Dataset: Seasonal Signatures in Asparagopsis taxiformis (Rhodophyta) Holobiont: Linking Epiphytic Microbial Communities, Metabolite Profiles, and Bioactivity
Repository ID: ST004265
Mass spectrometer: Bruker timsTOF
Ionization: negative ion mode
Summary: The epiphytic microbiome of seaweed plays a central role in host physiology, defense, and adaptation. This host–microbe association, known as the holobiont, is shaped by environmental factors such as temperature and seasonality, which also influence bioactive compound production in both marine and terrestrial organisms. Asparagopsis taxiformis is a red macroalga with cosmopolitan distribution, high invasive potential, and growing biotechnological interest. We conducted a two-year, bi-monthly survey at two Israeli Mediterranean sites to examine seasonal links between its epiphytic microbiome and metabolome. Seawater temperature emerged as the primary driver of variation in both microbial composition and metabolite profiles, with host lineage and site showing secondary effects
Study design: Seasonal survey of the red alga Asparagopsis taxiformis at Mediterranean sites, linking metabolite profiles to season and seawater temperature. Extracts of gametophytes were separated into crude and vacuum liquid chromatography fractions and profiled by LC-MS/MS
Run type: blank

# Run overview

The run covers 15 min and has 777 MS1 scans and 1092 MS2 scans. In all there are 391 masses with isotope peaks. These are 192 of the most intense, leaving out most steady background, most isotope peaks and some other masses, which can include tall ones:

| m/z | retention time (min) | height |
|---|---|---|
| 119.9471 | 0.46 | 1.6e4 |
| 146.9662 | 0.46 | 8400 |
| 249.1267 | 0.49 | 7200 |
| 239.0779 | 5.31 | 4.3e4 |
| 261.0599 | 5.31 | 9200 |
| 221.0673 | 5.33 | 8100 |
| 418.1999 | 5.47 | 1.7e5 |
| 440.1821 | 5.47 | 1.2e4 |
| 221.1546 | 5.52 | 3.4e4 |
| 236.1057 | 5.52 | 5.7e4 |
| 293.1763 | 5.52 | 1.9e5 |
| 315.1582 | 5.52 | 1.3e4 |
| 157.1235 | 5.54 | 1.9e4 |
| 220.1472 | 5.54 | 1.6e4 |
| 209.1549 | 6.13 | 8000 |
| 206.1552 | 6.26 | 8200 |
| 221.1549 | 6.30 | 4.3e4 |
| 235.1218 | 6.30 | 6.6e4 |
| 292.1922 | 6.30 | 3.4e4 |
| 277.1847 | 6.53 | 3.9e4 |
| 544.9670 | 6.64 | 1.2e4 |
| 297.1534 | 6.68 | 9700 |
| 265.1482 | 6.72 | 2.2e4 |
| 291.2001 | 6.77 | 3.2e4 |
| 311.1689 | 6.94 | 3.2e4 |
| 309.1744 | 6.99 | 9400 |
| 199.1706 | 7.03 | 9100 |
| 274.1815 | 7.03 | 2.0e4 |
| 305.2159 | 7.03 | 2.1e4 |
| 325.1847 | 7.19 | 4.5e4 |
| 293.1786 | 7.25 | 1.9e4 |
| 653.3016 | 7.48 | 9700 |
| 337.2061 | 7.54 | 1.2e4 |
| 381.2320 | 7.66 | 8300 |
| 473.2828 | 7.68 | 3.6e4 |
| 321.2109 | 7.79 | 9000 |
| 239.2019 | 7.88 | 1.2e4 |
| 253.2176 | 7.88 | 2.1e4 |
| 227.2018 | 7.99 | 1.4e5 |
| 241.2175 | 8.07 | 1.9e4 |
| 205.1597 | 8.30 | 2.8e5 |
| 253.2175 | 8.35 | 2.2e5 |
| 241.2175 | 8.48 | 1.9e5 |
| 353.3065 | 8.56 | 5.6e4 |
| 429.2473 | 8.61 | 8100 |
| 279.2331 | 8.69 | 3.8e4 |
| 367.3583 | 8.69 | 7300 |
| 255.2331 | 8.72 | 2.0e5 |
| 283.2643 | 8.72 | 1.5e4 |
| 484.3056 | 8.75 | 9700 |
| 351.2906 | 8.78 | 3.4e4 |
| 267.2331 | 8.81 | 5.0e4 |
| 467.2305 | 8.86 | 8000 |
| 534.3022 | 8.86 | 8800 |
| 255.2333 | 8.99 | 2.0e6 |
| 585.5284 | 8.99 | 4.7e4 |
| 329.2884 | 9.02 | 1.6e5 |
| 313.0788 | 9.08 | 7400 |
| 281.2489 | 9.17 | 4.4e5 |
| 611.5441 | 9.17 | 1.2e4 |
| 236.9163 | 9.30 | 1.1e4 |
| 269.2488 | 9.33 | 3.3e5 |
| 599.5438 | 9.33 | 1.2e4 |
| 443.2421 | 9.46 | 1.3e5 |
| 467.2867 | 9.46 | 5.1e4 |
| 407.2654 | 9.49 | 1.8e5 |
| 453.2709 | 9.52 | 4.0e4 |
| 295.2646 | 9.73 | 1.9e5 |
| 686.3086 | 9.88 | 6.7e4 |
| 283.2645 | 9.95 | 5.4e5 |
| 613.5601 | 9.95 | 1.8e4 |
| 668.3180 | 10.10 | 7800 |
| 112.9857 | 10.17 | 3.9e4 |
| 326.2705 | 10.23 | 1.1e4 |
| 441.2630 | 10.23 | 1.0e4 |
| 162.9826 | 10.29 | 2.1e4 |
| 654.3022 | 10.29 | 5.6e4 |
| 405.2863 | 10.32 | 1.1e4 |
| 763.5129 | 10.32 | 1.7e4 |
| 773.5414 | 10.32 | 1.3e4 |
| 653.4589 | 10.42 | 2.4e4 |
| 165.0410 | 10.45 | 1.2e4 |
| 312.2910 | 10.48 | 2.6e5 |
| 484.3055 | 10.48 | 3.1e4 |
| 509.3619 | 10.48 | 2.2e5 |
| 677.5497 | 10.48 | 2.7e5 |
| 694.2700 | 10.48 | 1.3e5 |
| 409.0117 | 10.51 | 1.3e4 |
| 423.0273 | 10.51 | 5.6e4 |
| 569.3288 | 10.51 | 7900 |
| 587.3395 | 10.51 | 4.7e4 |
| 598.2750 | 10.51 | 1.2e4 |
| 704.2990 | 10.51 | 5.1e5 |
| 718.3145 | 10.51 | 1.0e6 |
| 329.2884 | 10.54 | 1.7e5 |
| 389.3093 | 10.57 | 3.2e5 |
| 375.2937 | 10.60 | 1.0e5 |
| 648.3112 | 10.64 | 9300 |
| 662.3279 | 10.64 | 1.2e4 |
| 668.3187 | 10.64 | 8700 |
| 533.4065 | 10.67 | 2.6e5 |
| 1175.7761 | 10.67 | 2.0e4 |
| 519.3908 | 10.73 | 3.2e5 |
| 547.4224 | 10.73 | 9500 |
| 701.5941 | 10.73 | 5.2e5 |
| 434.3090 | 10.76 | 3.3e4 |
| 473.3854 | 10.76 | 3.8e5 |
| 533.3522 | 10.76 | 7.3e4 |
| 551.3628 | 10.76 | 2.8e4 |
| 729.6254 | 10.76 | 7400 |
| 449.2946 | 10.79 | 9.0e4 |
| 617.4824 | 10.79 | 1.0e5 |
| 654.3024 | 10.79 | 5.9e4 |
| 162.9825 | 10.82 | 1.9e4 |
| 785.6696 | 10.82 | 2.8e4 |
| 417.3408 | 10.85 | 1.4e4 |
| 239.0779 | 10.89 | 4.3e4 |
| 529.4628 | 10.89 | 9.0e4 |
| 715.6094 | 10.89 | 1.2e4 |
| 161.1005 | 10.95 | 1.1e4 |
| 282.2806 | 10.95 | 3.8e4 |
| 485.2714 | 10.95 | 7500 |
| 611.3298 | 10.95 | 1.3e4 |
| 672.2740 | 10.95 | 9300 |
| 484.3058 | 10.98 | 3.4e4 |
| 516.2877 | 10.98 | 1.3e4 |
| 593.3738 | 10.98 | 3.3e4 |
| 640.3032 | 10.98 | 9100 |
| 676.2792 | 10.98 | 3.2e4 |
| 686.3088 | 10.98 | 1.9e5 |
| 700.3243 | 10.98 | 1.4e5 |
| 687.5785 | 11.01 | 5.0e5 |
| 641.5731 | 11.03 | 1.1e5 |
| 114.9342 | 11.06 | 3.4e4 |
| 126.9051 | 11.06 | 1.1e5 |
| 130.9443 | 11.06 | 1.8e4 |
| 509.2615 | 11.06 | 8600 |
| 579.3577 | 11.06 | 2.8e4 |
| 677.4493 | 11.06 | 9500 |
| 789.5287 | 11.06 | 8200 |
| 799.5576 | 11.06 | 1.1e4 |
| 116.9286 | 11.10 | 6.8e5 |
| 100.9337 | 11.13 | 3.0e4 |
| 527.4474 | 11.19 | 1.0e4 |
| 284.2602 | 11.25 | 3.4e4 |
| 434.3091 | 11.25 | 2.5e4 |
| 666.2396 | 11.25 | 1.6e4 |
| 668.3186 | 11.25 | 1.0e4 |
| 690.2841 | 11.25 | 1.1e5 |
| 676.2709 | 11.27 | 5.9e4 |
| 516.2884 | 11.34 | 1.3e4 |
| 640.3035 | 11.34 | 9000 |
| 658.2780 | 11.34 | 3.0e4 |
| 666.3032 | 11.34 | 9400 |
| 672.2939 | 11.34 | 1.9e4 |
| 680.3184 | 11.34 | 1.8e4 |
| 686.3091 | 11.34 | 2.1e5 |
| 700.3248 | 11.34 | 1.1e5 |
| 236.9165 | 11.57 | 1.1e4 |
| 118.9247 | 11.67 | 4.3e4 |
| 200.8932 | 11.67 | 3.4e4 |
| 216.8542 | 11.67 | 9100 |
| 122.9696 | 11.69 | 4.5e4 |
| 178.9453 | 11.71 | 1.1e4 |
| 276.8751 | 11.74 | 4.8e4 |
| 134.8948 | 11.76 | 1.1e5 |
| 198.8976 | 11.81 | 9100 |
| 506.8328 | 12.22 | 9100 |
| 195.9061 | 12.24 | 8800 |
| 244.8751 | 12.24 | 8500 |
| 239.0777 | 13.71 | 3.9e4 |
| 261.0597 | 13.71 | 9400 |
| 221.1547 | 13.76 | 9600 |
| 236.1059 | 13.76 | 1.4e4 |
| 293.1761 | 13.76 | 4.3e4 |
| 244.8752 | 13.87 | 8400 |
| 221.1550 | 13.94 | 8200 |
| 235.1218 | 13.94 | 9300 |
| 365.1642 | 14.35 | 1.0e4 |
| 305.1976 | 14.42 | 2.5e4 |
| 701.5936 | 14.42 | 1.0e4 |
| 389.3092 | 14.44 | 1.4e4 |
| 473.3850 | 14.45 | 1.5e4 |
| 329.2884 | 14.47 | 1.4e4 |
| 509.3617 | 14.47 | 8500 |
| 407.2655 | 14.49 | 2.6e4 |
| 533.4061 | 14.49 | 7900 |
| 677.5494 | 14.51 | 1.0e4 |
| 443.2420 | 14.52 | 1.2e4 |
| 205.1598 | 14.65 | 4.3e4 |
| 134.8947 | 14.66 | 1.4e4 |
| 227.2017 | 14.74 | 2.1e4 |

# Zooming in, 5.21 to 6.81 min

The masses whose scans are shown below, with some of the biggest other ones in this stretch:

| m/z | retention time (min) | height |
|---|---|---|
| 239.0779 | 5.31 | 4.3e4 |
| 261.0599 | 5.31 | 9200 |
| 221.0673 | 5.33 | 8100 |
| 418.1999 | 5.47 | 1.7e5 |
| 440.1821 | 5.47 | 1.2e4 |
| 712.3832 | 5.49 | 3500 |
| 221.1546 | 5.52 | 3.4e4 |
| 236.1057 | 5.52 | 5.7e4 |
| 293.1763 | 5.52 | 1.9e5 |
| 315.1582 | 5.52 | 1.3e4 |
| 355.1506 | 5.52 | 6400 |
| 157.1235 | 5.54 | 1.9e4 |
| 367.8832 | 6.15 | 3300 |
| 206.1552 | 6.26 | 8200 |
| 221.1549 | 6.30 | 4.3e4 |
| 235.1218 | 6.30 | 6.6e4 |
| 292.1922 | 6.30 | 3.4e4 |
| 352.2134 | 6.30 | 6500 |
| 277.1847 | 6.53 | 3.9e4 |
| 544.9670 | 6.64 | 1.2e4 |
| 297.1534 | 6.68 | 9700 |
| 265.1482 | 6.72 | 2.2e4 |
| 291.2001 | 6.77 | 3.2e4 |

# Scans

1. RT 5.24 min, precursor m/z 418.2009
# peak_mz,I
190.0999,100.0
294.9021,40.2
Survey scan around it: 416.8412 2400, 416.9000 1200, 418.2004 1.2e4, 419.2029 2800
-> Best ion formula, uncertain: C22H24N7O2-. A better scan would help confirm this. Confidence 0.84.
Peak assignments:
- 190.0999 = C12H14O2-•

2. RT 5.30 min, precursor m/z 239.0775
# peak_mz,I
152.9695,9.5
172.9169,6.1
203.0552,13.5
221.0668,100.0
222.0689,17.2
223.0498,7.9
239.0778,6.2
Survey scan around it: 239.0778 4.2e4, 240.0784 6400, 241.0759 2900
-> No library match. Formula: undetermined. Losses from the precursor: H2O to 221.0668, 2 H2O to 203.0552.

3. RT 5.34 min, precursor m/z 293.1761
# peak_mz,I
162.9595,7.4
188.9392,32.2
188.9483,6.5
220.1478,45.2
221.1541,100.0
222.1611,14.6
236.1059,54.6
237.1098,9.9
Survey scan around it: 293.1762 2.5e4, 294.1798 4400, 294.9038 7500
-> Likely formula C17H26O4 ([M-H]-, ion C17H25O4-). Confidence 0.95.
Ranked candidates for C17H26O4 [M-H]-:
- CC(C)(C)C1=CC(O)(CCC(=O)O)C=C(C(C)(C)C)C1=O 0.43
- 2-(3,5-ditert-butyl-4-hydroxyphenoxy)propanoic acid, CC(Oc1cc(C(C)(C)C)c(O)c(C(C)(C)C)c1)C(=O)O 0.10
- not listed 0.47
Peak assignments:
- 220.1478 = C14H20O2-•
- 221.1541 = C14H21O2- (C3H4O2 lost)
- 236.1059 = C13H16O4-•

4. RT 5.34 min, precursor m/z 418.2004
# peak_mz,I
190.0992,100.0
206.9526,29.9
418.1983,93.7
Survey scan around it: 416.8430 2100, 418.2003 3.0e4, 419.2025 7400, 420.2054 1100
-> Likely formula C22H25N7O2 ([M-H]-, ion C22H24N7O2-). A better scan would help confirm this. Confidence 0.71.
Ranked candidates for C22H25N7O2 [M-H]-:
- Cn1cc(-c2[nH]c3cc(NC(=O)C(N)C4CCCCC4)cc4c3c2C=NNC4=O)cn1 0.28
- not listed 0.72
Peak assignments:
- 190.0992 = C10H12N3O-
- 418.1983 = C22H24N7O2- precursor

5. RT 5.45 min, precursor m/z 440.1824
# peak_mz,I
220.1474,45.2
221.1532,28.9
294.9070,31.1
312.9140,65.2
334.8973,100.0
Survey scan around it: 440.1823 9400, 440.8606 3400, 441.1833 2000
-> Elutes with scan 4, and together they fit one molecule, C22H25N7O2, as [M-H]- there and [M+Na-2H]- here. That would make the ion C22H23N7NaO2-.

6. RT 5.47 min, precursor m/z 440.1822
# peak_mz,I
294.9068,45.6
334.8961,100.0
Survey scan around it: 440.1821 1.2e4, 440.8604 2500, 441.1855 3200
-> Appears at about the same time as scan 4, and the two masses fit one molecule, C22H25N7O2, as [M-H]- there and [M+Na-2H]- here. That would make the ion C22H23N7NaO2-.

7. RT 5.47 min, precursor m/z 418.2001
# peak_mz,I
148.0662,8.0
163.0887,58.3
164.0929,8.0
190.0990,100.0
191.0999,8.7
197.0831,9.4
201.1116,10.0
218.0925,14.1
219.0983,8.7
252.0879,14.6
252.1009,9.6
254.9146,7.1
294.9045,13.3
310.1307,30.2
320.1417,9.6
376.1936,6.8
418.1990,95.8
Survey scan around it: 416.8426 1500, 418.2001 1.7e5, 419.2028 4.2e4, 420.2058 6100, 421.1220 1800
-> Best ion formula, uncertain: C22H24N7O2-. A better scan would help confirm this. Confidence 0.83.
Ranked candidates for C22H25N7O2 [M-H]-:
- Cn1cc(-c2[nH]c3cc(NC(=O)C(N)C4CCCCC4)cc4c3c2C=NNC4=O)cn1 0.24
- Cc1n[nH]c(C)c1Cc1c(C(=O)N2CCC(c3ccnc4ccnn34)CC2)noc1C 0.03
- not listed 0.73
Peak assignments:
- 163.0887 = C9H11N2O-
- 190.0990 = C10H12N3O-
- 197.0831 = C11H9N4-
- 201.1116 = C6H13N6O2-
- 218.0925 = C9H10N6O-•
- 252.1009 = C12H10N7- (C10H14O2 lost)
- 310.1307 = C16H16N5O2- (C6H8N2 lost)
- 320.1417 = C19H18N3O2- (C3H6N4 lost)
- 418.1990 = C22H24N7O2- precursor

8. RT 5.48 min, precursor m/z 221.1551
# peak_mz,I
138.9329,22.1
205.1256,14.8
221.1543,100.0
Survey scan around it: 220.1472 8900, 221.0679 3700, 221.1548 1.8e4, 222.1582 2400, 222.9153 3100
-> Appears at about the same time as scan 3, whose fragments include this mass, so it may be a piece broken off in the ion source. Without that clue: Ion formula C14H21O2-; adduct and structure open. A better scan would help confirm this.

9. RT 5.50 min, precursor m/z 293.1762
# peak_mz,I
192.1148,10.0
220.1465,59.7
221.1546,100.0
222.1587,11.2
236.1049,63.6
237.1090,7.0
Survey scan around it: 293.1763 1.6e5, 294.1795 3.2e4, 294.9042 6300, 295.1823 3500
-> [M-H]- of C17H26O4; a weak lead is CC(C)(C)C1=CC(O)(CCC(=O)O)C=C(C(C)(C)C)C1=O or something close to it. Confidence 0.51. Likely class: Prenol lipids.
Ranked candidates for C17H26O4 [M-H]-:
- CC(C)(C)C1=CC(O)(CCC(=O)O)C=C(C(C)(C)C)C1=O 0.44
- 2-(3,5-ditert-butyl-4-hydroxyphenoxy)propanoic acid, CC(Oc1cc(C(C)(C)C)c(O)c(C(C)(C)C)c1)C(=O)O 0.10
- not listed 0.46
Peak assignments:
- 192.1148 = C12H16O2-•
- 220.1465 = C14H20O2-•
- 221.1546 = C14H21O2- (C3H4O2 lost)
- 236.1049 = C13H16O4-•

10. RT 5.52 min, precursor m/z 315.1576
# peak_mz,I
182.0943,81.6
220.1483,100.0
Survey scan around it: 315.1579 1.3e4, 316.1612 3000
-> Elutes with scan 9, and the two masses fit one molecule, C17H26O4, as [M-H]- there and [M+Na-2H]- here. The ion is then C17H24NaO4-.

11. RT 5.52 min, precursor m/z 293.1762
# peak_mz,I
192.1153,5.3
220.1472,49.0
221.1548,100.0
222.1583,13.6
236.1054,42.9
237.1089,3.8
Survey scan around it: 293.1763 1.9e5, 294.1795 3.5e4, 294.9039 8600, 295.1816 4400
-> Ion formula C17H25O4-; adduct and structure open. Confidence 1.00. Likely class: Prenol lipids.
Peak assignments:
- 220.1472 = C14H20O2-•
- 221.1548 = C14H21O2- (C3H4O2 lost)
- 236.1054 = C13H16O4-•

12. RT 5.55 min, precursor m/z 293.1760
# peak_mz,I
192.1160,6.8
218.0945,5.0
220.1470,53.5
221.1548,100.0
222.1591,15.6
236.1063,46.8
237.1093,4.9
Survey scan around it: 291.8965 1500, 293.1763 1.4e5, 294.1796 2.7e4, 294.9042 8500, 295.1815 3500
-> Ion formula C17H25O4-; adduct and structure open. Confidence 1.00.
Peak assignments:
- 220.1470 = C14H20O2-•
- 221.1548 = C14H21O2- (C3H4O2 lost)
- 236.1063 = C13H16O4-•

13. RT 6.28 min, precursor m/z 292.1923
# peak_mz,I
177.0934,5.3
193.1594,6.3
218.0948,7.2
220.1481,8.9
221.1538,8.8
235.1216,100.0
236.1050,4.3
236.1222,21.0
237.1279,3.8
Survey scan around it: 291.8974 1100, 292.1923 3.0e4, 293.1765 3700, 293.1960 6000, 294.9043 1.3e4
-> Likely formula C17H27NO3 ([M-H]-, ion C17H26NO3-). Confidence 0.98.
Peak assignments:
- 193.1594 = C13H21O- (C4H5NO2 lost)
- 235.1216 = C13H17NO3-•

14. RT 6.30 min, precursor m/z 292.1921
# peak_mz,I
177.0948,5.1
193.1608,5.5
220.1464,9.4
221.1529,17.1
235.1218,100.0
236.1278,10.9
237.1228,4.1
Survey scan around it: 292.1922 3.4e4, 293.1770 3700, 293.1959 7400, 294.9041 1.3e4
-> Likely formula C17H27NO3 ([M-H]-, ion C17H26NO3-). Confidence 0.98.
Peak assignments:
- 193.1608 = C13H21O- (C4H5NO2 lost)
- 235.1218 = C13H17NO3-•

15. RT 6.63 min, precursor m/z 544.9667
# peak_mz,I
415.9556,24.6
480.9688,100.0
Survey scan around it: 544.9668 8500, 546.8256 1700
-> Reads as inorganic or metal-containing ion. A better scan would help confirm this. Confidence 0.78.

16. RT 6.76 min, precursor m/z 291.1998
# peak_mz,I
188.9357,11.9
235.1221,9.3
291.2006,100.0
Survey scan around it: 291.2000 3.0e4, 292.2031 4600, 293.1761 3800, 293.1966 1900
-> Best ion formula, uncertain: C15H31O3S-. This ion alone may not settle the call.

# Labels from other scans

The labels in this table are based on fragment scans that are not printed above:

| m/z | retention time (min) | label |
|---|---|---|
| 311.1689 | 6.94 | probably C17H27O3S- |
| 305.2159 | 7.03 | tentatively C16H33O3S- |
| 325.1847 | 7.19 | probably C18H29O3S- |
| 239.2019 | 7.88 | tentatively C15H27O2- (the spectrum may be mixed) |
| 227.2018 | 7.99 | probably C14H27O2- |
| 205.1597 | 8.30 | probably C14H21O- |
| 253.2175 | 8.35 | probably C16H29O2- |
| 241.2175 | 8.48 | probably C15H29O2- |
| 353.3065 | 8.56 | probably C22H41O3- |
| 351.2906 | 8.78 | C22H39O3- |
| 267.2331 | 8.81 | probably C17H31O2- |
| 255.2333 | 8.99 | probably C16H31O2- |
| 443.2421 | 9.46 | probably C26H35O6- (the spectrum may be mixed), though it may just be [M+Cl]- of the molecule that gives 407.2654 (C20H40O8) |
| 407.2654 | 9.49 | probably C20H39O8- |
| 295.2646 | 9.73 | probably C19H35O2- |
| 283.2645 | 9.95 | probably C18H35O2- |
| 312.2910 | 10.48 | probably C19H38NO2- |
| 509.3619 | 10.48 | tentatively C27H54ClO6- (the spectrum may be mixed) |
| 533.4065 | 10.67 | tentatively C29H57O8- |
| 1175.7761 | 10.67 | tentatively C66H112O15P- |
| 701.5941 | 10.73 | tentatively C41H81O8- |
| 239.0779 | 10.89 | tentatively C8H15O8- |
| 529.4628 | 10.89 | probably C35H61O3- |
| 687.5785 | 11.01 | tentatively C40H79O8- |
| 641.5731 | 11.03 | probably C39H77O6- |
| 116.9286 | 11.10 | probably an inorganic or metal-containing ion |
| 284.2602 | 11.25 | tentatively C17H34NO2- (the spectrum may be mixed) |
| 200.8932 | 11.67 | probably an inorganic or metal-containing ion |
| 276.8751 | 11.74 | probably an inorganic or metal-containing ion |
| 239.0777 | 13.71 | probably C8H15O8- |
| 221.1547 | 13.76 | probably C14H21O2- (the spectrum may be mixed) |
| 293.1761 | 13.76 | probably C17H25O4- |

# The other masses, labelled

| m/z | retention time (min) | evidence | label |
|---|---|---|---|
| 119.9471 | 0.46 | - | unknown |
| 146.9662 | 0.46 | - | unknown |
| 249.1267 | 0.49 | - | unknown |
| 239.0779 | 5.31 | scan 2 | unknown |
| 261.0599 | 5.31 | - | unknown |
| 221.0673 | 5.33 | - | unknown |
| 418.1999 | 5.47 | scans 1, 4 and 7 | probably C22H25N7O2 [M-H]- |
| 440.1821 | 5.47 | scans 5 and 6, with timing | probably [M+Na-2H]- of the molecule that gives 418.1999 (C22H25N7O2) |
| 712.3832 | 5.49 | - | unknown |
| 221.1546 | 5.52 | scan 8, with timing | C14H21O2-, probably an in-source fragment of the molecule that gives 293.1763 (tentatively CC(C)(C)C1=CC(O)(CCC(=O)O)C=C(C(C)(C)C)C1=O or an isomer), usually a lab contaminant |
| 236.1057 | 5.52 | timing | probably an in-source fragment of the molecule that gives 293.1763 (tentatively CC(C)(C)C1=CC(O)(CCC(=O)O)C=C(C(C)(C)C)C1=O or an isomer), usually a lab contaminant |
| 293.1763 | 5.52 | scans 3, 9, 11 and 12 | tentatively CC(C)(C)C1=CC(O)(CCC(=O)O)C=C(C(C)(C)C)C1=O or an isomer, C17H26O4 [M-H]-, usually a lab contaminant |
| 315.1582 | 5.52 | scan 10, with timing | probably [M+Na-2H]- of the molecule that gives 293.1763 (tentatively CC(C)(C)C1=CC(O)(CCC(=O)O)C=C(C(C)(C)C)C1=O or an isomer), usually a lab contaminant |
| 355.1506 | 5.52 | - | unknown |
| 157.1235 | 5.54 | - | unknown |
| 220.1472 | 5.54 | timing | probably an in-source fragment of the molecule that gives 293.1763 (tentatively CC(C)(C)C1=CC(O)(CCC(=O)O)C=C(C(C)(C)C)C1=O or an isomer), usually a lab contaminant |
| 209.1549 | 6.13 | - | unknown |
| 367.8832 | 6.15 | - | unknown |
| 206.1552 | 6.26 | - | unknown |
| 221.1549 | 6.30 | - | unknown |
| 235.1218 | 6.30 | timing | probably an in-source fragment of the molecule that gives 292.1922 (C17H27NO3) |
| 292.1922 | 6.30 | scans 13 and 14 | probably C17H27NO3 [M-H]- |
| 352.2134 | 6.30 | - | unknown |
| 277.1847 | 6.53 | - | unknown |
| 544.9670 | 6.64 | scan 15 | probably an inorganic or metal-containing ion |
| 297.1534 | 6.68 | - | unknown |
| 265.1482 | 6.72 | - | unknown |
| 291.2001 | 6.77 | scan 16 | tentatively C15H31O3S- |
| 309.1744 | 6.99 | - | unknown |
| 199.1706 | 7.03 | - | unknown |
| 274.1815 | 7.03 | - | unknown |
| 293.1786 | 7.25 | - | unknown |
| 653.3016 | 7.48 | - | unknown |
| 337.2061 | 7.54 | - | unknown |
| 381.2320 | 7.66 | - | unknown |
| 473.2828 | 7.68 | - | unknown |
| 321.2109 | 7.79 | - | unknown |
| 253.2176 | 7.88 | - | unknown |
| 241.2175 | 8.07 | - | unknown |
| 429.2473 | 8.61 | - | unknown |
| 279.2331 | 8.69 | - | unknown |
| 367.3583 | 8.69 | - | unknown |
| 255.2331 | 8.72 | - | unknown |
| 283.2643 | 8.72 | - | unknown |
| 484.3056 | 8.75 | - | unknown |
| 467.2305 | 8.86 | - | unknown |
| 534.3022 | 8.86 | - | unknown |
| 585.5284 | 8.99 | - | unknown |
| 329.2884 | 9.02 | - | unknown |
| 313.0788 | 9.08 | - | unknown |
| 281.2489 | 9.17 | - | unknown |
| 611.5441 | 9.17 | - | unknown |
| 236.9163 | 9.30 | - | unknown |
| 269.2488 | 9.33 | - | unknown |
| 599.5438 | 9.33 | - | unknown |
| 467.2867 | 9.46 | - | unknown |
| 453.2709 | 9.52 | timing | probably [M+HCOO]- of the molecule that gives 407.2654 (C20H40O8) |
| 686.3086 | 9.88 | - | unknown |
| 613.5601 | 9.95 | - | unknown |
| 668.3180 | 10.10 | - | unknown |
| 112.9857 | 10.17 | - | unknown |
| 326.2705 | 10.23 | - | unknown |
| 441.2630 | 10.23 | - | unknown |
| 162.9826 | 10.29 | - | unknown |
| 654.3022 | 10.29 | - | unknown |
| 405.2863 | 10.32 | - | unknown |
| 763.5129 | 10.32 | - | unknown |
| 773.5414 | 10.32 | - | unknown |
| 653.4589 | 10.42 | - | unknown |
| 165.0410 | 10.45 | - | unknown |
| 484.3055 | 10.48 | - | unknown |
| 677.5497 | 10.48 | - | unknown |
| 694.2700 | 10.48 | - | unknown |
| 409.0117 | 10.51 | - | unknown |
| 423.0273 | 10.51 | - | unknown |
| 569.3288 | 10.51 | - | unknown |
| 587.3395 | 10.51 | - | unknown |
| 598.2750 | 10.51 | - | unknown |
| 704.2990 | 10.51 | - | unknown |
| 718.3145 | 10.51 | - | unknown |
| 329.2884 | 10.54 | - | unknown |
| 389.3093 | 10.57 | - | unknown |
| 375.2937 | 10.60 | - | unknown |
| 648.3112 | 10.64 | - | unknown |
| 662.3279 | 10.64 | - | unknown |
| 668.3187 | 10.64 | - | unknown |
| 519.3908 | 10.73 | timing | probably [M+HCOO]- of the molecule that gives 533.4065 (tentatively C27H54O6) |
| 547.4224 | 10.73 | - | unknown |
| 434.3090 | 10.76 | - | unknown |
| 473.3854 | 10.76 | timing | probably [M-H]- of the molecule that gives 533.4065 (tentatively C27H54O6) |
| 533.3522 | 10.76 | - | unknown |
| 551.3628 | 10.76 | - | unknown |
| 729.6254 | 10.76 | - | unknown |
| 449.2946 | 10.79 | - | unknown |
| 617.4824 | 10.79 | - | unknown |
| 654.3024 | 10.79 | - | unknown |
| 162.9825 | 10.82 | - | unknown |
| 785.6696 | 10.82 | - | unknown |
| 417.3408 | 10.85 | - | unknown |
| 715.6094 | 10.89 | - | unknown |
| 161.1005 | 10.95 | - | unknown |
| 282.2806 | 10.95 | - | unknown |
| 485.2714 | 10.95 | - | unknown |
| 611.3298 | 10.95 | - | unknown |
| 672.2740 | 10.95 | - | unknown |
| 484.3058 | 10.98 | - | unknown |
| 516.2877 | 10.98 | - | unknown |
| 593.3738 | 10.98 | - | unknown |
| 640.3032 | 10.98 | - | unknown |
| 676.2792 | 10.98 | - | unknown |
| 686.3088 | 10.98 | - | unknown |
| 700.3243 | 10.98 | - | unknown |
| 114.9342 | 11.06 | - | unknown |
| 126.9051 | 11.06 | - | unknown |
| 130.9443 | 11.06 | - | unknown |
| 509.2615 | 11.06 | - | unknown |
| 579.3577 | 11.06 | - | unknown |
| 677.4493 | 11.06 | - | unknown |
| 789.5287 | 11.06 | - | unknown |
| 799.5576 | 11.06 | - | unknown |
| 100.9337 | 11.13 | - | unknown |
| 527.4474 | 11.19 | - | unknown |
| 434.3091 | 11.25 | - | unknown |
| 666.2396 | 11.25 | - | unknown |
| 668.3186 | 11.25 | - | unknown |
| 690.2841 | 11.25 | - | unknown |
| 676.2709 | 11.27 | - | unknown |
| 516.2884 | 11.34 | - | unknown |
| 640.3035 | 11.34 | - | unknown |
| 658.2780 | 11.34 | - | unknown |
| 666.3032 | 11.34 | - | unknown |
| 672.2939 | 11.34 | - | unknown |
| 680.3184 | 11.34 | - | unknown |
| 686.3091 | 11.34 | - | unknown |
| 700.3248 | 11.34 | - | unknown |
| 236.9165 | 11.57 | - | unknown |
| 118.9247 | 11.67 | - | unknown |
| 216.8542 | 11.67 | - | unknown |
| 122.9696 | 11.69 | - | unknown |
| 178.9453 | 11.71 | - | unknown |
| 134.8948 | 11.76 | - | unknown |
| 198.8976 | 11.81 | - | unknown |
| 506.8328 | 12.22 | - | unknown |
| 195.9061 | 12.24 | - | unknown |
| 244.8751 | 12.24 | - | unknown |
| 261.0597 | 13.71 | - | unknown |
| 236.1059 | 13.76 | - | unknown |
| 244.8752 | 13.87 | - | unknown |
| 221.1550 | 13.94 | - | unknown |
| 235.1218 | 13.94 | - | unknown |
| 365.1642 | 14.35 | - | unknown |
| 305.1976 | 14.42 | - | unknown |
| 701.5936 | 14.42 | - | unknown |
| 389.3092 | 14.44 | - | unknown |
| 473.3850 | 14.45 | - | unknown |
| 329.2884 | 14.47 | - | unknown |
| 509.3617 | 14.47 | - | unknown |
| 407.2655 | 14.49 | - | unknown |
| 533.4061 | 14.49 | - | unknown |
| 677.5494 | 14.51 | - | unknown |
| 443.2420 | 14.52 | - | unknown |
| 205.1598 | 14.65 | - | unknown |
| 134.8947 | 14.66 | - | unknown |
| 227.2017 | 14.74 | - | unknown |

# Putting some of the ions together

- At 5.47 min, 2 masses probably come from one molecule, C22H25N7O2: 418.1999 [M-H]- and 440.1821 [M+Na-2H]-.
- At 5.52 min, 5 masses probably come from one molecule, tentatively CC(C)(C)C1=CC(O)(CCC(=O)O)C=C(C(C)(C)C)C1=O or an isomer (C17H26O4), usually a lab contaminant: 293.1763 [M-H]-, 315.1582 [M+Na-2H]-, 220.1472 fragment, 221.1546 fragment and 236.1057 fragment.
- At 6.30 min, 2 masses probably come from one molecule, C17H27NO3: 292.1922 [M-H]- and 235.1218 fragment.
- At 9.49 min, 2 masses probably come from one molecule, C20H40O8: 407.2654 [M-H]- and 453.2709 [M+HCOO]-.
- At 10.67 min, 3 masses probably come from one molecule, C27H54O6: 533.4065 [M+CH3COO]-, 473.3854 [M-H]- and 519.3908 [M+HCOO]-.